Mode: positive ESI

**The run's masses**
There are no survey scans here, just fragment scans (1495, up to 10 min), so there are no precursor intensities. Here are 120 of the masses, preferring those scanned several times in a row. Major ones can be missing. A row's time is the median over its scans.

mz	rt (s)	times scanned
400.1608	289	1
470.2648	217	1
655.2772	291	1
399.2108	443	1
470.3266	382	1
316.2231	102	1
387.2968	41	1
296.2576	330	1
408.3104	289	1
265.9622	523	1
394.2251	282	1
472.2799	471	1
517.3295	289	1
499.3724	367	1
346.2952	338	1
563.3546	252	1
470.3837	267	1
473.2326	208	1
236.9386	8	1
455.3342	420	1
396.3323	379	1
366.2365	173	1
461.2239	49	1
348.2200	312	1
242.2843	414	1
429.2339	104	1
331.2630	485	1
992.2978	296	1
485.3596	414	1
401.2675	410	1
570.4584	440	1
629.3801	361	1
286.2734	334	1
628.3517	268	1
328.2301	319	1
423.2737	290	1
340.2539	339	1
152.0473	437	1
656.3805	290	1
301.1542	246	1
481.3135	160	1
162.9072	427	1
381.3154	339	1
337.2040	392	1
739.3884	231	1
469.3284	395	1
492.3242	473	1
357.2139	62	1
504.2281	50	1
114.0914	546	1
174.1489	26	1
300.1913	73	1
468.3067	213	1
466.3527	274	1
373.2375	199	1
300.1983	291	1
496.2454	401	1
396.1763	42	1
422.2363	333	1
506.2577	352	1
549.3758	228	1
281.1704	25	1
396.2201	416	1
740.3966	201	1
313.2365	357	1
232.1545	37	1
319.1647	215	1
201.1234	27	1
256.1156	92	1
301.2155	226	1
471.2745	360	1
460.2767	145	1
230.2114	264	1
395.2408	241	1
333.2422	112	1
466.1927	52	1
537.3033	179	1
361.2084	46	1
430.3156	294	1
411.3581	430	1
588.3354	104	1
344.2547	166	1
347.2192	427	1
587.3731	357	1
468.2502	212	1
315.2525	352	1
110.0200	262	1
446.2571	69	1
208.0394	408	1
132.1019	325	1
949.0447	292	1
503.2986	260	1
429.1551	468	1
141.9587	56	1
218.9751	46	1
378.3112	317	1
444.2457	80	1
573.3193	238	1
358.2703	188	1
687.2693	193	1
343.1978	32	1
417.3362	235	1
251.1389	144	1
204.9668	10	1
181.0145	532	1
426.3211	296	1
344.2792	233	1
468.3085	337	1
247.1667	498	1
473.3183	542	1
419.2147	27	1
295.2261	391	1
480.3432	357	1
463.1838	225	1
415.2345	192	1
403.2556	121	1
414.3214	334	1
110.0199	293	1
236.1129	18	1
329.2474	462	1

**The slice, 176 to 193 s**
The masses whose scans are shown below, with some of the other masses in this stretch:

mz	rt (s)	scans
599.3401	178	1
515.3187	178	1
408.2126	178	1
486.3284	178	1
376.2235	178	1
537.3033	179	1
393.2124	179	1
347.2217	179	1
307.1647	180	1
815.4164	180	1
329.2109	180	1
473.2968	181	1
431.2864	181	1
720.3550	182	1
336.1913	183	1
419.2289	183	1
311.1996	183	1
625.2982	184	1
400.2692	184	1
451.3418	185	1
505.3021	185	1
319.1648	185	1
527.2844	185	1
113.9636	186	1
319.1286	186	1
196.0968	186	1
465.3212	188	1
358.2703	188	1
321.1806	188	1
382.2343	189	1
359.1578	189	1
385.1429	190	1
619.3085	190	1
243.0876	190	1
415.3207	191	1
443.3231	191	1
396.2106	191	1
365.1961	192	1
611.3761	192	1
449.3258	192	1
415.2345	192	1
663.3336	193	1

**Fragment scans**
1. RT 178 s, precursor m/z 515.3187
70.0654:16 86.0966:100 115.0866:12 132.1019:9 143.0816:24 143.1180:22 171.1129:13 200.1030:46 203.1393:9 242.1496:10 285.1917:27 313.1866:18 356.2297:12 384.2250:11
Tentative composition C23H43N6O7+. This spectrum alone may not be enough to confirm it. Confidence 0.58.
Peak formulas, by exact mass:
  m/z 384.2250 C17H30N5O5+ (C6H13NO2 lost)
  m/z 356.2297 C16H30N5O4+ (C7H13NO3 lost)
  m/z 313.1866 C14H25N4O4+
  m/z 285.1917 C13H25N4O3+
  m/z 242.1496 C11H20N3O3+
  m/z 203.1393 C9H19N2O3+
  m/z 200.1030 C8H14N3O3+
  m/z 171.1129 C8H15N2O2+
  m/z 143.1180 C7H15N2O+
  m/z 143.0816 C6H11N2O2+
  m/z 132.1019 C6H14NO2+
  m/z 115.0866 C5H11N2O+
  m/z 86.0966 C5H12N+
  m/z 70.0654 C4H8N+

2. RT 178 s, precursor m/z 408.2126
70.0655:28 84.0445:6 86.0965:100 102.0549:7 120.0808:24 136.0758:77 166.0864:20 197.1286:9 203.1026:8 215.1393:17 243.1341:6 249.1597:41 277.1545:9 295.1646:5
[M+H]+ of C20H29N3O6; a weak lead is Glu-Ile-Phe, CCC(C)C(NC(=O)C(N)CCC(=O)O)C(=O)NC(Cc1ccccc1)C(=O)O or something close to it. Confidence 0.52.
Peak formulas, by exact mass:
  m/z 295.1646 C15H23N2O4+ (C5H7NO2 lost)
  m/z 277.1545 C15H21N2O3+ (C5H9NO3 lost)
  m/z 249.1597 C14H21N2O2+ (C6H9NO4 lost)
  m/z 243.1341 C11H19N2O4+ (C9H11NO2 lost)
  m/z 215.1393 C10H19N2O3+ (C10H11NO3 lost)
  m/z 203.1026 C8H15N2O4+
  m/z 197.1286 C10H17N2O2+
  m/z 166.0864 C9H12NO2+
  m/z 136.0758 C8H10NO+
  m/z 120.0808 C8H10N+
  m/z 102.0549 C4H8NO2+
  m/z 86.0965 C5H12N+
  m/z 84.0445 C4H6NO+
  m/z 70.0655 C4H8N+
Chance of each structure for C20H29N3O6 [M+H]+:
  Glu-Ile-Phe, CCC(C)C(NC(=O)C(N)CCC(=O)O)C(=O)NC(Cc1ccccc1)C(=O)O (0.14)
  Glu-Leu-Phe, CC(C)CC(NC(=O)C(N)CCC(=O)O)C(=O)NC(Cc1ccccc1)C(=O)O (0.03)
  other (0.83)

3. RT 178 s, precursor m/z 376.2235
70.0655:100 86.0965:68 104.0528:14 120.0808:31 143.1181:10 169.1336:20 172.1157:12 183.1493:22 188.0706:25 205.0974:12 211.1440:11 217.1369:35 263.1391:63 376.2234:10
Likely formula C20H29N3O4 ([M+H]+, ion C20H30N3O4+). Confidence 0.76.
Peak formulas, by exact mass:
  m/z 376.2234 C20H30N3O4+ precursor
  m/z 263.1391 C14H19N2O3+ (C6H11NO lost)
  m/z 211.1440 C11H19N2O2+ (C9H11NO2 lost)
  m/z 205.0974 C11H13N2O2+ (C9H17NO2 lost)
  m/z 188.0706 C11H10NO2+ (C9H20N2O2 lost)
  m/z 183.1493 C10H19N2O+ (C10H11NO3 lost)
  m/z 169.1336 C9H17N2O+
  m/z 143.1181 C7H15N2O+
  m/z 120.0808 C8H10N+
  m/z 86.0965 C5H12N+
  m/z 70.0655 C4H8N+

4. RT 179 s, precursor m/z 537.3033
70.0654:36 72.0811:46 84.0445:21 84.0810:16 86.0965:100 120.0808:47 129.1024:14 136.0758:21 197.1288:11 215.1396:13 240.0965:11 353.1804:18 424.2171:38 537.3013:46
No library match. Ranked ion formulas (unconfirmed): C24H45N2O11+ 0.12. Fragments with one fitting formula: 136.0758 C8H10NO+, 129.1024 C6H13N2O+, 120.0808 C8H10N+, 86.0965 C5H12N+, 84.0810 C5H10N+, 84.0445 C4H6NO+, 72.0811 C4H10N+, 70.0654 C4H8N+.

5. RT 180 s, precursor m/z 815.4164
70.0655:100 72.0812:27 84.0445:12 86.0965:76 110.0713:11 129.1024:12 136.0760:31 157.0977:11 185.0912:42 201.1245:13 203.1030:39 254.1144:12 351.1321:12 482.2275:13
Comes out with scan 2, and together they fit one molecule, C20H29N3O6, as [M+H]+ there and [2M+H]+ here. Going by this scan only: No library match. No confident formula. Fragments with one fitting formula: 157.0977 C7H13N2O2+, 136.0760 C8H10NO+, 129.1024 C6H13N2O+, 110.0713 C5H8N3+, 86.0965 C5H12N+, 84.0445 C4H6NO+, 72.0812 C4H10N+, 70.0655 C4H8N+.

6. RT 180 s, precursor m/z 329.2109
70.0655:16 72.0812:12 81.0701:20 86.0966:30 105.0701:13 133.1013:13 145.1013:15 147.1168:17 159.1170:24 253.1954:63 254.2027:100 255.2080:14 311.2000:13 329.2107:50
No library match. No confident formula. Precursor loses H2O to 311.2000. Fragments with one fitting formula: 159.1170 C12H15+, 147.1168 C11H15+, 145.1013 C11H13+, 133.1013 C10H13+, 105.0701 C8H9+, 86.0966 C5H12N+, 81.0701 C6H9+, 72.0812 C4H10N+, 70.0655 C4H8N+.

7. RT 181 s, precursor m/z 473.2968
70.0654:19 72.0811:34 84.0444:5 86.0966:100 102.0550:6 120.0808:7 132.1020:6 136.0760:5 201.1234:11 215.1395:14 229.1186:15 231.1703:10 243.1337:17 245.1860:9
The ion is C22H41N4O7+. Confidence 0.99.
Peak formulas, by exact mass:
  m/z 245.1860 C12H25N2O3+
  m/z 243.1337 C11H19N2O4+
  m/z 231.1703 C11H23N2O3+
  m/z 229.1186 C10H17N2O4+
  m/z 215.1395 C10H19N2O3+
  m/z 201.1234 C9H17N2O3+
  m/z 136.0760 C8H10NO+
  m/z 132.1020 C6H14NO2+
  m/z 120.0808 C8H10N+
  m/z 102.0550 C4H8NO2+
  m/z 86.0966 C5H12N+
  m/z 84.0444 C4H6NO+
  m/z 72.0811 C4H10N+
  m/z 70.0654 C4H8N+

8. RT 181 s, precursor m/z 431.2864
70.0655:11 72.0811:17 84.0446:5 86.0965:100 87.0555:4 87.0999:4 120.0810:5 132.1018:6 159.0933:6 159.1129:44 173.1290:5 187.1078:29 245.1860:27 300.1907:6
Likely formula C20H38N4O6 ([M+H]+, ion C20H39N4O6+). Confidence 0.98. Class: Carboxylic acids and derivatives.
Peak formulas, by exact mass:
  m/z 245.1860 C12H25N2O3+ (C8H14N2O3 lost)
  m/z 187.1078 C8H15N2O3+
  m/z 173.1290 C8H17N2O2+
  m/z 159.1129 C7H15N2O2+
  m/z 132.1018 C6H14NO2+
  m/z 120.0810 C8H10N+
  m/z 87.0555 C3H7N2O+
  m/z 86.0965 C5H12N+
  m/z 84.0446 C4H6NO+
  m/z 72.0811 C4H10N+
  m/z 70.0655 C4H8N+

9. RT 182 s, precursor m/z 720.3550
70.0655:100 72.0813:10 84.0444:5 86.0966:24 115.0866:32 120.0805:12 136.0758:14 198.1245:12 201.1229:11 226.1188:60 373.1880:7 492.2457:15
Tentative composition C33H50N7O11+. Confidence 0.53.
Peak formulas, by exact mass:
  m/z 373.1880 C19H25N4O4+
  m/z 226.1188 C10H16N3O3+
  m/z 201.1229 C9H17N2O3+
  m/z 198.1245 C9H16N3O2+
  m/z 136.0758 C8H10NO+
  m/z 120.0805 C8H10N+
  m/z 115.0866 C5H11N2O+
  m/z 86.0966 C5H12N+
  m/z 84.0444 C4H6NO+
  m/z 72.0813 C4H10N+
  m/z 70.0655 C4H8N+

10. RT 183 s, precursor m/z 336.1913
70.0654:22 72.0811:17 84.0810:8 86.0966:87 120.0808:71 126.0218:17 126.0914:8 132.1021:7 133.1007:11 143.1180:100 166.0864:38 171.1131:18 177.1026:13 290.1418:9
[M+H]+ of C17H25N3O4; a weak lead is Gly-Leu-Phe, CC(C)CC(NC(=O)CN)C(=O)NC(Cc1ccccc1)C(=O)O or something close to it. Confidence 0.51.
Peak formulas, by exact mass:
  m/z 177.1026 C10H13N2O+ (C7H13NO3 lost)
  m/z 171.1131 C8H15N2O2+ (C9H11NO2 lost)
  m/z 166.0864 C9H12NO2+ (C8H14N2O2 lost)
  m/z 143.1180 C7H15N2O+ (C10H11NO3 lost)
  m/z 133.1007 C10H13+
  m/z 132.1021 C6H14NO2+
  m/z 126.0914 C7H12NO+
  m/z 120.0808 C8H10N+
  m/z 86.0966 C5H12N+
  m/z 84.0810 C5H10N+
  m/z 72.0811 C4H10N+
  m/z 70.0654 C4H8N+
Chance of each structure for C17H25N3O4 [M+H]+:
  Gly-Leu-Phe, CC(C)CC(NC(=O)CN)C(=O)NC(Cc1ccccc1)C(=O)O (0.29)
  Gly-Phe-Leu, CC(C)CC(NC(=O)C(Cc1ccccc1)NC(=O)CN)C(=O)O (0.05)
  Gly-Phe-Ile, CCC(C)C(NC(=O)C(Cc1ccccc1)NC(=O)CN)C(=O)O (0.05)
  Gly-Ile-Phe, CCC(C)C(NC(=O)CN)C(=O)NC(Cc1ccccc1)C(=O)O (0.05)
  other (0.56)

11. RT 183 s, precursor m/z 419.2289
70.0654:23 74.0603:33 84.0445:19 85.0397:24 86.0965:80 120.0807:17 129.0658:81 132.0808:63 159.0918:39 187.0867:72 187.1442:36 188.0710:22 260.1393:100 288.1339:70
[M+H]+ of C21H30N4O5; a weak lead is CCC(C)C(NC(=O)C(Cc1c[nH]c2ccccc12)NC(=O)C(N)C(C)O)C(=O)O or something close to it. Confidence 0.52.
Peak formulas, by exact mass:
  m/z 288.1339 C15H18N3O3+ (C6H13NO2 lost)
  m/z 260.1393 C14H18N3O2+ (C7H13NO3 lost)
  m/z 188.0710 C11H10NO2+
  m/z 187.1442 C9H19N2O2+
  m/z 187.0867 C11H11N2O+
  m/z 159.0918 C10H11N2+
  m/z 132.0808 C9H10N+
  m/z 129.0658 C5H9N2O2+
  m/z 120.0807 C8H10N+
  m/z 86.0965 C5H12N+
  m/z 85.0397 C3H5N2O+
  m/z 84.0445 C4H6NO+
  m/z 74.0603 C3H8NO+
  m/z 70.0654 C4H8N+

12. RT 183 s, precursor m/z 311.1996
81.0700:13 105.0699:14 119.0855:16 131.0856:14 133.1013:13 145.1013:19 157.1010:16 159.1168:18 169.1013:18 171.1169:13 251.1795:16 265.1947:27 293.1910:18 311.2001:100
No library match. No confident formula. Precursor loses CH2O2 to 265.1947, C2H4O2 to 251.1795. Fragments with one fitting formula: 171.1169 C13H15+, 169.1013 C13H13+, 159.1168 C12H15+, 157.1010 C12H13+, 145.1013 C11H13+, 133.1013 C10H13+, 131.0856 C10H11+, 119.0855 C9H11+, 105.0699 C8H9+, 81.0700 C6H9+.

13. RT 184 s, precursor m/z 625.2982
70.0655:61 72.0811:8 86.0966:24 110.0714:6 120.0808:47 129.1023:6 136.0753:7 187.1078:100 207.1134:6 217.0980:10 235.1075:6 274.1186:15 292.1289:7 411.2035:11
Likely formula C31H40N6O8 ([M+H]+, ion C31H41N6O8+). Confidence 0.99.
Peak formulas, by exact mass:
  m/z 411.2035 C22H27N4O4+
  m/z 292.1289 C14H18N3O4+
  m/z 274.1186 C14H16N3O3+
  m/z 235.1075 C12H15N2O3+
  m/z 217.0980 C12H13N2O2+
  m/z 207.1134 C11H15N2O2+
  m/z 187.1078 C8H15N2O3+
  m/z 136.0753 C8H10NO+
  m/z 129.1023 C6H13N2O+
  m/z 120.0808 C8H10N+
  m/z 110.0714 C5H8N3+
  m/z 86.0966 C5H12N+
  m/z 72.0811 C4H10N+
  m/z 70.0655 C4H8N+
Chance of each structure for C31H40N6O8 [M+H]+:
  CC(NC(=O)C1CCCN1C(=O)C(Cc1ccccc1)NC(=O)CNC(=O)C(CO)NC(=O)C(N)Cc1ccccc1)C(=O)O (in silico) (0.21)
  other (0.79)

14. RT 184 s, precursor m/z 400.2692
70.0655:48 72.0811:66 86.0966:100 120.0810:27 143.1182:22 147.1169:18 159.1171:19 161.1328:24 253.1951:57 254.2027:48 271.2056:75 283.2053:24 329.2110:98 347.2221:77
Tentative composition C21H38NO6+. Confidence 0.88.
Peak formulas, by exact mass:
  m/z 347.2221 C21H31O4+ (2 H2O + NH3 lost)
  m/z 329.2110 C21H29O3+
  m/z 283.2053 C20H27O+
  m/z 271.2056 C19H27O+
  m/z 254.2027 C19H26+•
  m/z 253.1951 C19H25+
  m/z 161.1328 C12H17+
  m/z 159.1171 C12H15+
  m/z 147.1169 C11H15+

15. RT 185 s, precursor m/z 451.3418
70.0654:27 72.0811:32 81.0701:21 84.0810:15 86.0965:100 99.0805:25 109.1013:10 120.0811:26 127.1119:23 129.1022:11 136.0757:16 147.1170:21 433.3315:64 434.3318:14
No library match. Ranked ion formulas (unconfirmed): C28H43N4O+ 0.58. Top candidate: [M+H]+ of C28H42N4O. Assuming C28H43N4O+: assigned ions: 433.3315 C28H41N4+, 147.1170 C11H15+, 136.0757 C8H10NO+, 129.1022 C6H13N2O+, 127.1119 C8H15O+, 120.0811 C8H10N+, 109.1013 C8H13+, 99.0805 C6H11O+, 86.0965 C5H12N+, 84.0810 C5H10N+, 81.0701 C6H9+, 72.0811 C4H10N+, 70.0654 C4H8N+. Precursor loses H2O to 433.3315.

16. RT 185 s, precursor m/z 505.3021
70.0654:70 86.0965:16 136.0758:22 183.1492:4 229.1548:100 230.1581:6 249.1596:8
[M+H]+ of C26H40N4O6; a weak lead is CCC(C)C(NC(=O)C1CCCN1C(=O)C(NC(=O)C(N)Cc1ccc(O)cc1)C(C)CC)C(=O)O or something close to it. Confidence 0.53.
Peak formulas, by exact mass:
  m/z 249.1596 C14H21N2O2+
  m/z 229.1548 C11H21N2O3+
  m/z 183.1492 C10H19N2O+
  m/z 136.0758 C8H10NO+
  m/z 86.0965 C5H12N+
  m/z 70.0654 C4H8N+

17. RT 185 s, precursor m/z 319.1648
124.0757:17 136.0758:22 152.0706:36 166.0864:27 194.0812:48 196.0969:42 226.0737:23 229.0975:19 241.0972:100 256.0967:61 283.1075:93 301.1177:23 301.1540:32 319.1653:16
The ion is C17H23N2O4+. This scan alone may not settle the call. Confidence 0.92.
Peak formulas, by exact mass:
  m/z 319.1653 C17H23N2O4+ precursor
  m/z 301.1540 C17H21N2O3+ (H2O lost)
  m/z 256.0967 C15H14NO3+
  m/z 241.0972 C14H13N2O2+
  m/z 229.0975 C13H13N2O2+ (C4H10O2 lost)
  m/z 196.0969 C10H14NO3+ (C7H9NO lost)
  m/z 194.0812 C10H12NO3+ (C7H11NO lost)
  m/z 166.0864 C9H12NO2+ (C8H11NO2 lost)
  m/z 152.0706 C8H10NO2+ (C9H13NO2 lost)
  m/z 136.0758 C8H10NO+ (C9H13NO3 lost)
  m/z 124.0757 C7H10NO+ (C10H13NO3 lost)

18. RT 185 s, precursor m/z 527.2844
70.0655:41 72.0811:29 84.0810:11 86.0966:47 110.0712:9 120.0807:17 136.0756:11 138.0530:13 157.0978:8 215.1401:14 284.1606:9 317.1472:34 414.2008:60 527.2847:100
Appears at about the same time as scan 16, and together they fit one molecule, C26H40N4O6, as [M+H]+ there and [M+Na]+ here. So this ion is probably C26H40N4NaO6+.
Peak formulas, by exact mass:
  m/z 527.2847 C26H40N4NaO6+ precursor
  m/z 414.2008 C20H29N3NaO5+ (C6H11NO lost)
  m/z 317.1472 C15H22N2NaO4+
  m/z 284.1606 C13H22N3O4+
  m/z 157.0978 C7H13N2O2+
  m/z 138.0530 C5H9NNaO2+
  m/z 136.0756 C8H10NO+
  m/z 120.0807 C8H10N+
  m/z 110.0712 C5H8N3+
  m/z 86.0966 C5H12N+
  m/z 84.0810 C5H10N+
  m/z 72.0811 C4H10N+
  m/z 70.0655 C4H8N+

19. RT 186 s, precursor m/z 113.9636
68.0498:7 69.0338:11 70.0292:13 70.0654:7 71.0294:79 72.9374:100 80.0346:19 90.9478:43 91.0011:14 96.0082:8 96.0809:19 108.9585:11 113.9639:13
Likely iron adduct ion: FeC2H4NO+. This scan alone may not settle the call. Confidence 0.95.

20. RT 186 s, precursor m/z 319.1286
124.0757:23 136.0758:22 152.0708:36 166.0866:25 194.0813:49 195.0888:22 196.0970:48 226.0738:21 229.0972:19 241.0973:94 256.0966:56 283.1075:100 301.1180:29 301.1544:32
Likely formula C16H18N2O5 ([M+H]+, ion C16H19N2O5+). Confidence 0.91.
Peak formulas, by exact mass:
  m/z 301.1180 C16H17N2O4+ (H2O lost)
  m/z 283.1075 C16H15N2O3+ (2 H2O lost)
  m/z 256.0966 C15H14NO3+ (CH5NO2 lost)
  m/z 241.0973 C14H13N2O2+ (C2H6O3 lost)
  m/z 229.0972 C13H13N2O2+ (C3H6O3 lost)
  m/z 226.0738 C13H10N2O2+•
  m/z 196.0970 C10H14NO3+ (C6H5NO2 lost)
  m/z 195.0888 C10H13NO3+•
  m/z 194.0813 C10H12NO3+ (C6H7NO2 lost)
  m/z 166.0866 C9H12NO2+ (C7H7NO3 lost)
  m/z 152.0708 C8H10NO2+ (C8H9NO3 lost)
  m/z 136.0758 C8H10NO+ (C8H9NO4 lost)
  m/z 124.0757 C7H10NO+ (C9H9NO4 lost)
Chance of each structure for C16H18N2O5 [M+H]+:
  C=CC1=C(C)C(=O)NC1(O)C=C1NC(=O)C(CCC(=O)O)=C1C (0.14)
  C=CC1=C(C)C(O)(C=C2NC(=O)C(CCC(=O)O)=C2C)NC1=O (0.04)
  C=CC1=C(C)C(=O)NC1=CC1(O)NC(=O)C(CCC(=O)O)=C1C (0.04)
  other (0.78)

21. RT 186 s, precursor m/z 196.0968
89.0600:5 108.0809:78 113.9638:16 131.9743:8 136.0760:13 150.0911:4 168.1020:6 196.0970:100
Likely formula C10H13NO3 ([M+H]+, ion C10H14NO3+). Confidence 0.85.
Peak formulas, by exact mass:
  m/z 196.0970 C10H14NO3+ precursor
  m/z 168.1020 C9H14NO2+ (CO lost)
  m/z 150.0911 C9H12NO+ (CH2O2 lost)
  m/z 136.0760 C8H10NO+ (C2H4O2 lost)
  m/z 108.0809 C7H10N+ (C3H4O3 lost)
  m/z 89.0600 C4H9O2+ (C6H5NO lost)
Chance of each structure for C10H13NO3 [M+H]+:
  3-(5-formyl-2,4-dimethyl-1H-pyrrol-3-yl)propanoic acid, Cc1[nH]c(C=O)c(C)c1CCC(=O)O (0.50)
  methyl 3-(2-formyl-4-methyl-1H-pyrrol-3-yl)propanoate, COC(=O)CCc1c(C)c[nH]c1C=O (0.07)
  3-(4-ethyl-5-formyl-1H-pyrrol-3-yl)propanoic acid, CCc1c(CCC(=O)O)c[nH]c1C=O (0.06)
  other (0.37)

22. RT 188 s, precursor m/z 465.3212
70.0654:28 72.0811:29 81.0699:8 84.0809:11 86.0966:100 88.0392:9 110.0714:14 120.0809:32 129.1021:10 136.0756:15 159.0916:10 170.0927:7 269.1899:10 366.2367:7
Tentative composition C28H41N4O2+. Another ion of the same compound would help confirm this. Confidence 0.56.
Peak formulas, by exact mass:
  m/z 269.1899 C19H25O+ (C9H16N4O lost)
  m/z 170.0927 C7H12N3O2+
  m/z 159.0916 C10H11N2+
  m/z 136.0756 C8H10NO+
  m/z 129.1021 C6H13N2O+
  m/z 120.0809 C8H10N+
  m/z 110.0714 C5H8N3+
  m/z 88.0392 C3H6NO2+
  m/z 86.0966 C5H12N+
  m/z 84.0809 C5H10N+
  m/z 81.0699 C6H9+
  m/z 72.0811 C4H10N+
  m/z 70.0654 C4H8N+

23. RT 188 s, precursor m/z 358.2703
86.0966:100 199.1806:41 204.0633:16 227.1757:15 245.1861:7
Likely formula C18H35N3O4 ([M+H]+, ion C18H36N3O4+). Confidence 0.98.
Peak formulas, by exact mass:
  m/z 245.1861 C12H25N2O3+ (C6H11NO lost)
  m/z 227.1757 C12H23N2O2+ (C6H13NO2 lost)
  m/z 199.1806 C11H23N2O+ (C7H13NO3 lost)
  m/z 86.0966 C5H12N+
Chance of each structure for C18H35N3O4 [M+H]+:
  Leu-leu-leu, CC(C)CC(N)C(=O)NC(CC(C)C)C(=O)NC(CC(C)C)C(=O)O (0.15)
  Ile-Ile-Ile, CCC(C)C(N)C(=O)NC(C(=O)NC(C(=O)O)C(C)CC)C(C)CC (0.04)
  other (0.81)

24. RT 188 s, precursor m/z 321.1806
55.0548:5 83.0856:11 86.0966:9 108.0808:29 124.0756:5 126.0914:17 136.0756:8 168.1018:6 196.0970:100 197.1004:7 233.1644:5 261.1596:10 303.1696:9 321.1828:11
Tentative composition C17H25N2O4+. Confidence 0.81.
Peak formulas, by exact mass:
  m/z 321.1828 C17H25N2O4+ precursor
  m/z 303.1696 C17H23N2O3+ (H2O lost)
  m/z 261.1596 C15H21N2O2+ (C2H4O2 lost)
  m/z 233.1644 C14H21N2O+ (C3H4O3 lost)
  m/z 196.0970 C10H14NO3+ (C7H11NO lost)
  m/z 168.1018 C9H14NO2+ (C8H11NO2 lost)
  m/z 136.0756 C8H10NO+ (C9H15NO3 lost)
  m/z 126.0914 C7H12NO+ (C10H13NO3 lost)
  m/z 124.0756 C7H10NO+ (C10H15NO3 lost)
  m/z 108.0808 C7H10N+
  m/z 86.0966 C5H12N+
  m/z 83.0856 C6H11+
  m/z 55.0548 C4H7+

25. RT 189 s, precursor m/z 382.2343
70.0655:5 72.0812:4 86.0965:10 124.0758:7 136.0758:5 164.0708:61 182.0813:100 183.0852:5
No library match. Ranked ion formulas (unconfirmed): C19H32N3O5+ 0.37. Fragments with one fitting formula: 124.0758 C7H10NO+, 86.0965 C5H12N+, 70.0655 C4H8N+.

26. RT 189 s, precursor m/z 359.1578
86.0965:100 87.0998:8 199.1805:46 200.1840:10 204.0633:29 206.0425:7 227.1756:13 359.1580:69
Likely formula C17H24N2O5 ([M+Na]+, ion C17H24N2NaO5+). Confidence 0.79.
Peak formulas, by exact mass:
  m/z 359.1580 C17H24N2NaO5+ precursor
  m/z 206.0425 C8H9NNaO4+ (C9H15NO lost)
  m/z 204.0633 C9H11NNaO3+ (C8H13NO2 lost)
  m/z 86.0965 C5H12N+

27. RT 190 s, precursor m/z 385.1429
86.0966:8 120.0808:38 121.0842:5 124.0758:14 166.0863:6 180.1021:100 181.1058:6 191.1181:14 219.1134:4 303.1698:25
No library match. Ranked ion formulas (unconfirmed): C17H25N2O6S+ 0.33. Fragments with one fitting formula: 124.0758 C7H10NO+, 120.0808 C8H10N+, 86.0966 C5H12N+.

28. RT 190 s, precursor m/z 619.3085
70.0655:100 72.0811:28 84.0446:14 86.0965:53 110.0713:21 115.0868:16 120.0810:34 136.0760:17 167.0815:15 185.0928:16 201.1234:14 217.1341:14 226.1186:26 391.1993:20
Likely formula C29H42N6O9 ([M+H]+, ion C29H43N6O9+). This scan alone may not settle the call. Confidence 0.84.
Peak formulas, by exact mass:
  m/z 226.1186 C10H16N3O3+
  m/z 217.1341 C13H17N2O+
  m/z 201.1234 C9H17N2O3+
  m/z 185.0928 C8H13N2O3+
  m/z 167.0815 C8H11N2O2+
  m/z 136.0760 C8H10NO+
  m/z 120.0810 C8H10N+
  m/z 115.0868 C5H11N2O+
  m/z 110.0713 C5H8N3+
  m/z 86.0965 C5H12N+
  m/z 84.0446 C4H6NO+
  m/z 72.0811 C4H10N+
  m/z 70.0655 C4H8N+

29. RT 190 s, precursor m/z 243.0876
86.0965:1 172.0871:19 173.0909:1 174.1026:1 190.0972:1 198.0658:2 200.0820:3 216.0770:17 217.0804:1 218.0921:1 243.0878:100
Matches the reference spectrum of lumichrome. Formula C12H10N4O2, ion [M+H]+, structure Cc1cc2nc3[nH]c(=O)[nH]c(=O)c3nc2cc1C.
Peak formulas, by exact mass:
  m/z 243.0878 C12H11N4O2+ precursor
  m/z 216.0770 C11H10N3O2+ (HCN lost)
  m/z 200.0820 C11H10N3O+ (HNCO lost)
  m/z 198.0658 C11H8N3O+ (CH3NO lost)
  m/z 172.0871 C10H10N3+ (C2HNO2 lost)

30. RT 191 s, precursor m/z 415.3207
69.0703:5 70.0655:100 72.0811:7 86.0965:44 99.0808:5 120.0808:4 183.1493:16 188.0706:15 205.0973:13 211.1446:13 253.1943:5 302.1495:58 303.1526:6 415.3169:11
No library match. No confident formula. Fragments with one fitting formula: 86.0965 C5H12N+, 72.0811 C4H10N+, 70.0655 C4H8N+, 69.0703 C5H9+.

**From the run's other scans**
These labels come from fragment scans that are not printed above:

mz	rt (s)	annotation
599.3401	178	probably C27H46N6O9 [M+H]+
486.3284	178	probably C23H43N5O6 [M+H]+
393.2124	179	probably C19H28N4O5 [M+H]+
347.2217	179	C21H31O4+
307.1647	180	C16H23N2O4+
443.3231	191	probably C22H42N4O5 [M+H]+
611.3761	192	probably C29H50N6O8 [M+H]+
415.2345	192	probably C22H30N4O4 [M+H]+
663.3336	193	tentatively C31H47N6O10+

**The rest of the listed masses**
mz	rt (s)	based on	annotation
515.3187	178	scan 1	tentatively C23H43N6O7+
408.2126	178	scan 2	tentatively Glu-Ile-Phe or an isomer, C20H29N3O6 [M+H]+
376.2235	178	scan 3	probably C20H29N3O4 [M+H]+
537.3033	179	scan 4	unlabelled
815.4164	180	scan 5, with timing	probably [2M+H]+ of the molecule that gives 408.2126 (tentatively Glu-Ile-Phe or an isomer)
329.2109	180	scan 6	unlabelled
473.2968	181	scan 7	C22H41N4O7+
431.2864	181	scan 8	probably C20H38N4O6 [M+H]+
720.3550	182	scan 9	tentatively C33H50N7O11+
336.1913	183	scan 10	tentatively Gly-Leu-Phe or an isomer, C17H25N3O4 [M+H]+
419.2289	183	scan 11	tentatively CCC(C)C(NC(=O)C(Cc1c[nH]c2ccccc12)NC(=O)C(N)C(C)O)C(=O)O or an isomer, C21H30N4O5 [M+H]+
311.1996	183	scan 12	unlabelled
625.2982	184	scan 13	probably C31H40N6O8 [M+H]+
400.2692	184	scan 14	tentatively C21H38NO6+
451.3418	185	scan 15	unlabelled
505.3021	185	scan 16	tentatively CCC(C)C(NC(=O)C1CCCN1C(=O)C(NC(=O)C(N)Cc1ccc(O)cc1)C(C)CC)C(=O)O or an isomer, C26H40N4O6 [M+H]+
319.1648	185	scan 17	probably C17H23N2O4+
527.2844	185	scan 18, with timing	probably [M+Na]+ of the molecule that gives 505.3021 (C26H40N4O6)
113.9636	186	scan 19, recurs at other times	probably an iron adduct ion (perhaps background, or a peak's tail)
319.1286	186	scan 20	probably C16H18N2O5 [M+H]+
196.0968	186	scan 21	probably C10H13NO3 [M+H]+
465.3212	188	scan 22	tentatively C28H41N4O2+
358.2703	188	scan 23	probably C18H35N3O4 [M+H]+
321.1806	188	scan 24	tentatively C17H25N2O4+
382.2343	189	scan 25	unlabelled
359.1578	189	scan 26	probably C17H24N2O5 [M+Na]+
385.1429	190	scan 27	unlabelled
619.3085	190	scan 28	probably C29H42N6O9 [M+H]+
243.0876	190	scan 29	putatively lumichrome, C12H10N4O2 [M+H]+
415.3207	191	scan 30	unlabelled
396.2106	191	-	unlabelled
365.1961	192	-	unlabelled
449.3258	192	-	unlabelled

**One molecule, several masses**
- At 178 s, 2 masses probably come from one molecule, tentatively Glu-Ile-Phe or an isomer (C20H29N3O6): 408.2126 [M+H]+ and 815.4164 [2M+H]+.
- At 185 s, 2 masses probably come from one molecule, tentatively CCC(C)C(NC(=O)C1CCCN1C(=O)C(NC(=O)C(N)Cc1ccc(O)cc1)C(C)CC)C(=O)O or an isomer (C26H40N4O6): 505.3021 [M+H]+ and 527.2844 [M+Na]+.